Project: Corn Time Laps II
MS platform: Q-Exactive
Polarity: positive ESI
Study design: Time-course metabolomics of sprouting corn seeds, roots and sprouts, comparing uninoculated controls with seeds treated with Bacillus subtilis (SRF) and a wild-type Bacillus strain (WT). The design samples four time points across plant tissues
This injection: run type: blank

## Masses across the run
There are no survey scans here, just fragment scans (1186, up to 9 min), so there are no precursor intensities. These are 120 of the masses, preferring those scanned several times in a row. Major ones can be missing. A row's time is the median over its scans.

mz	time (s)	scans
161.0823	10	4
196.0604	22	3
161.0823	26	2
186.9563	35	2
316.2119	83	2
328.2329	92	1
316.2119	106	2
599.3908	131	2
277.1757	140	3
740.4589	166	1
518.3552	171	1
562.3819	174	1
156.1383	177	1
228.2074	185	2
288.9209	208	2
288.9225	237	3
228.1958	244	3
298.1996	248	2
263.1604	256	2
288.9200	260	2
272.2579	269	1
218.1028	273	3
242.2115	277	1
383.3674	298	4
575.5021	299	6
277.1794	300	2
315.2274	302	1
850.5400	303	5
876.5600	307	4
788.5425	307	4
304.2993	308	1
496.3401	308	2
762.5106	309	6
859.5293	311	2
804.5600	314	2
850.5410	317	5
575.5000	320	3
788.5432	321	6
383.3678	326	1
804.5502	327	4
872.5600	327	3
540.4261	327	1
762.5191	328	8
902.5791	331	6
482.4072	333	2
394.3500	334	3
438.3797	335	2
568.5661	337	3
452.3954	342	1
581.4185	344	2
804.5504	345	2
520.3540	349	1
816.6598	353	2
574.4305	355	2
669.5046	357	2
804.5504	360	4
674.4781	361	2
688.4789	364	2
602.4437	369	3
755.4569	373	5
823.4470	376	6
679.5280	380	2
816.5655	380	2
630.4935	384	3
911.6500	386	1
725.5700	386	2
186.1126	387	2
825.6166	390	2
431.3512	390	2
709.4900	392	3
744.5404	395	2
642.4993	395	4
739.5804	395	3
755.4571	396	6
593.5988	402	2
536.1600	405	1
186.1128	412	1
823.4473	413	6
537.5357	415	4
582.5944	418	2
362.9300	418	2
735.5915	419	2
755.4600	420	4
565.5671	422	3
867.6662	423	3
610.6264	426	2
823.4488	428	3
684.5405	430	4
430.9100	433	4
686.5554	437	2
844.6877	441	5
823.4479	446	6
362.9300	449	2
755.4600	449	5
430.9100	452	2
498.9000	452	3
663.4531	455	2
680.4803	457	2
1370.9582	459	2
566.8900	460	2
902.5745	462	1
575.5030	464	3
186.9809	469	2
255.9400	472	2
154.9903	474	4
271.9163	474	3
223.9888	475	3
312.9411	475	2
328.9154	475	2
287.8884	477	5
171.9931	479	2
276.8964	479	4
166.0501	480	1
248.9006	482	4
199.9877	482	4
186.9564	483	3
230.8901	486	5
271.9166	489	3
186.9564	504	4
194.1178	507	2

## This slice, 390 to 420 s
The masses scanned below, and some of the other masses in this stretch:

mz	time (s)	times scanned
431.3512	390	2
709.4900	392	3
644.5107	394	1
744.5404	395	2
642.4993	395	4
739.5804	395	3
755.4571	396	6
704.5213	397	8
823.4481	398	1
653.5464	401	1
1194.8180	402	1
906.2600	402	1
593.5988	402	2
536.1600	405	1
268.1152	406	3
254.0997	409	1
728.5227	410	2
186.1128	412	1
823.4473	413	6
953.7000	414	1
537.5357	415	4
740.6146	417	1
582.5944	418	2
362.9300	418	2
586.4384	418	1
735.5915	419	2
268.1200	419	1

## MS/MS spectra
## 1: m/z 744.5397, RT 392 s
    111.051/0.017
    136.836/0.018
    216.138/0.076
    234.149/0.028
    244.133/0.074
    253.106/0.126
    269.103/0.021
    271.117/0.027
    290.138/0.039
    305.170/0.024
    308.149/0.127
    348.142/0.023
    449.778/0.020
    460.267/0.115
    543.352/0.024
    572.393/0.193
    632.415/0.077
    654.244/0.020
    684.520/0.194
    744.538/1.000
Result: Ranked ion formulas (unconfirmed): C42H75NNaO8+ 0.19. Losses from the precursor: C2H4O2 to 684.520.

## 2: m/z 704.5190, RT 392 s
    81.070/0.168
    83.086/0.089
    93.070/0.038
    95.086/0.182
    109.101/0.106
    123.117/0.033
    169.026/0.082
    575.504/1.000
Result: Peaks explained: 575.504 C37H67O4+, 95.086 C7H11+, 81.070 C6H9+. Tentatively CCCCCC=CCC=CCCCCCCCC(=O)OC(COC(=O)CCCCCCCCCCCCCCC)COP(=O)(O)OC or a related isomer (C38H71O8P, [M+NH4]+). Class: Glycerophospholipids.

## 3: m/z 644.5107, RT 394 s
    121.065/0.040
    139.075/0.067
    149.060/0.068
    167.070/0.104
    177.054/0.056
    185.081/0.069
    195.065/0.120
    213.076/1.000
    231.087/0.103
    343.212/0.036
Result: Ion C36H70NO8+, likely [M+NH4]+ of C36H66O8; structure open.

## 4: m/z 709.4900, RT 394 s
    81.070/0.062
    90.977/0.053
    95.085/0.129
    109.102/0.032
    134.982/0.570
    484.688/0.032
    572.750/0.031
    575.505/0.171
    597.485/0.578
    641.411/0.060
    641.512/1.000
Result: Low-mass fragments fit 95.085 C7H11+, 81.070 C6H9+.

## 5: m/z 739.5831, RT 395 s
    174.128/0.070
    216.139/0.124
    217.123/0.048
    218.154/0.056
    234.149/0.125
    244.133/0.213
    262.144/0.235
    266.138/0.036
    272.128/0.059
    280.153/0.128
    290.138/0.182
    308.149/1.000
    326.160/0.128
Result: Ranked ion formulas (unconfirmed): C42H79N2O8+ 0.42. Low-mass fragments fit 174.128 C12H16N+.

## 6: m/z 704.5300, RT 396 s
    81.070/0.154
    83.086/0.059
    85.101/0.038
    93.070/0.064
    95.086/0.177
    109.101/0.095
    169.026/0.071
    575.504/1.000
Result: Ranked ion formulas (unconfirmed): C38H74NO10+ 0.85. Low-mass fragments fit 109.101 C8H13+, 95.086 C7H11+, 93.070 C7H9+, 83.086 C6H11+, 81.070 C6H9+.

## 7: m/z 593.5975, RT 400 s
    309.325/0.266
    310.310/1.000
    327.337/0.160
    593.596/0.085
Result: Fragments: 327.337 C20H43N2O+, 310.310 C20H40NO+, 309.325 C20H41N2+. [M+H]+ of C38H76N2O2; probably CCCCCCCCCCCCCCCCCC(=O)NCCNC(=O)CCCCCCCCCCCCCCCCC or a near isomer.

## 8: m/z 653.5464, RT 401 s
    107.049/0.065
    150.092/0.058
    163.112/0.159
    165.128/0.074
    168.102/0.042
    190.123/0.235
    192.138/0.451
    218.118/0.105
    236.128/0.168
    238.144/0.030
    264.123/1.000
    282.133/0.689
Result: Ranked ion formulas (unconfirmed): C38H73N2O6+ 0.38. Low-mass fragments fit 165.128 C11H17O+, 163.112 C11H15O+, 150.092 C9H12NO+.

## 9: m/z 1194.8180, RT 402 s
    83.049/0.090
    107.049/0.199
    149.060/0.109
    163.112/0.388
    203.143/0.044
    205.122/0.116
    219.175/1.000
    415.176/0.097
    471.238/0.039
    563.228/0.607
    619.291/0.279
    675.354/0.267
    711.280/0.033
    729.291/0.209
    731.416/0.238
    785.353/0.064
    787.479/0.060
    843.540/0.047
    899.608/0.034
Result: Fragment formulas: 731.416 C44H59O9+, 729.291 C41H45O12+, 675.354 C40H51O9+, 219.175 C15H23O+, 163.112 C11H15O+, 107.049 C7H7O+. Likely Antioxidant 1010, CC(C)(C)c1cc(CCC(=O)OCC(COC(=O)CCc2cc(C(C)(C)C)c(O)c(C(C)(C)C)c2)(COC(=O)CCc2cc(C(C)(C)C)c(O)c(C(C)(C)C)c2)COC(=O)CCc2cc(C(C)(C)C)c(O)c(C(C)(C)C)c2)cc(C(C)(C)C)c1O (C73H108O12, [M+NH4]+).
Chance of each structure for C73H108O12 [M+NH4]+:
Antioxidant 1010, CC(C)(C)c1cc(CCC(=O)OCC(COC(=O)CCc2cc(C(C)(C)C)c(O)c(C(C)(C)C)c2)(COC(=O)CCc2cc(C(C)(C)C)c(O)c(C(C)(C)C)c2)COC(=O)CCc2cc(C(C)(C)C)c(O)c(C(C)(C)C)c2)cc(C(C)(C)C)c1O 0.85
other 0.15

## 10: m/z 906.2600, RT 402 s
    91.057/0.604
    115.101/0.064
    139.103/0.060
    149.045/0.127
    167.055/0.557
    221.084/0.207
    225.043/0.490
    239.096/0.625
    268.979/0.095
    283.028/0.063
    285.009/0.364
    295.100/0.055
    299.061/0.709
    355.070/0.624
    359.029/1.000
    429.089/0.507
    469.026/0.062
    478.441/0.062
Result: Likely siloxane background ion.

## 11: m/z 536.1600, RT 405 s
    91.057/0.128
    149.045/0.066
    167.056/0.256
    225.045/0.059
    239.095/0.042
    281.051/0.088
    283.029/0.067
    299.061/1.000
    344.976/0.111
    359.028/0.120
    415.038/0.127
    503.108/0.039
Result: Likely siloxane background ion.

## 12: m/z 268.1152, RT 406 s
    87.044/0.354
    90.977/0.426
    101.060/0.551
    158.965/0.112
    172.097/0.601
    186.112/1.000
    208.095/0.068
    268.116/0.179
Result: Ion C11H19NNaO5+, likely [M+Na]+ of C11H19NO5; structure open. Class: Carboxylic acids and derivatives. Another ion of the same compound would help confirm this.

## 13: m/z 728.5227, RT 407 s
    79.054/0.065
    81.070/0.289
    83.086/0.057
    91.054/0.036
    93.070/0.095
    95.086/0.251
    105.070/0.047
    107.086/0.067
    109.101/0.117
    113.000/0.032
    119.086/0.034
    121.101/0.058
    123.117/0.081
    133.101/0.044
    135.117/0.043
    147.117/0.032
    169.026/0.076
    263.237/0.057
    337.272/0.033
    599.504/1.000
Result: Fragment formulas: 599.504 C39H67O4+, 109.101 C8H13+, 95.086 C7H11+, 81.070 C6H9+. [M+NH4]+ of C40H71O8P; probably CCCCCC=CCC=CCCCCCCCC(=O)OCC(COP(=O)(O)OC)OC(=O)CCCCCCCC=CCC=CCCCCC or a near isomer.

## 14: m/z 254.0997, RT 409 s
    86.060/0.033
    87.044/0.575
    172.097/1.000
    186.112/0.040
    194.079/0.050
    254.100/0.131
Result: [M+Na]+ of C10H17NO5; best candidate, uncertain: 2-[acetyl(2-acetyloxyethyl)amino]ethyl acetate, CC(=O)OCCN(CCOC(C)=O)C(C)=O. Class: Carboxylic acids and derivatives.
Chance of each structure for C10H17NO5 [M+Na]+:
2-[acetyl(2-acetyloxyethyl)amino]ethyl acetate, CC(=O)OCCN(CCOC(C)=O)C(C)=O 0.65
other 0.35

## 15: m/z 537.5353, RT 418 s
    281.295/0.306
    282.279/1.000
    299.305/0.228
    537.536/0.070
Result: [M+H]+ of C34H68N2O2; probably N-[2-(hexadecanoylamino)ethyl]hexadecanamide, CCCCCCCCCCCCCCCC(=O)NCCNC(=O)CCCCCCCCCCCCCCC or a near isomer.

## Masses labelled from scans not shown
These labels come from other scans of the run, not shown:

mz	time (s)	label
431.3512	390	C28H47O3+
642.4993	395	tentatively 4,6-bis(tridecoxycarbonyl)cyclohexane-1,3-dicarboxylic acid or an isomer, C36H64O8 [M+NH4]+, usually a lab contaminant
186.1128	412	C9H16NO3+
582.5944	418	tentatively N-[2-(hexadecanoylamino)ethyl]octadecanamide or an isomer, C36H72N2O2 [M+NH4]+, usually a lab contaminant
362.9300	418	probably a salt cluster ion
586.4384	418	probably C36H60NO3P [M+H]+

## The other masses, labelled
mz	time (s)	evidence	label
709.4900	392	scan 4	not assigned
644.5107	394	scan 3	probably C36H66O8 [M+NH4]+
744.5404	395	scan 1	not assigned
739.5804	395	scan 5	not assigned
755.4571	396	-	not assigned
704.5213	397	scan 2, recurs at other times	tentatively CCCCCC=CCC=CCCCCCCCC(=O)OC(COC(=O)CCCCCCCCCCCCCCC)COP(=O)(O)OC or an isomer, C38H71O8P [M+NH4]+ (perhaps background, or a peak's tail)
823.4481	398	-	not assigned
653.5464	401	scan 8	not assigned
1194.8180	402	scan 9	likely Antioxidant 1010, C73H108O12 [M+NH4]+, usually a lab contaminant
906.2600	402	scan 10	probably a siloxane background ion
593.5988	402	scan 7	likely CCCCCCCCCCCCCCCCCC(=O)NCCNC(=O)CCCCCCCCCCCCCCCCC or an isomer, C38H76N2O2 [M+H]+, usually a lab contaminant
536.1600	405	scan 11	probably a siloxane background ion
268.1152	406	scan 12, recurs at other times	probably C11H19NO5 [M+Na]+ (perhaps background, or a peak's tail)
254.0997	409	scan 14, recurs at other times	tentatively 2-[acetyl(2-acetyloxyethyl)amino]ethyl acetate, C10H17NO5 [M+Na]+, usually a lab contaminant (perhaps background, or a peak's tail)
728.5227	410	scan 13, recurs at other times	likely CCCCCC=CCC=CCCCCCCCC(=O)OCC(COP(=O)(O)OC)OC(=O)CCCCCCCC=CCC=CCCCCC or an isomer, C40H71O8P [M+NH4]+ (perhaps background, or a peak's tail)
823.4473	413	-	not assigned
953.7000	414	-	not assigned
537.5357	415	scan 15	likely N-[2-(hexadecanoylamino)ethyl]hexadecanamide or an isomer, C34H68N2O2 [M+H]+, usually a lab contaminant
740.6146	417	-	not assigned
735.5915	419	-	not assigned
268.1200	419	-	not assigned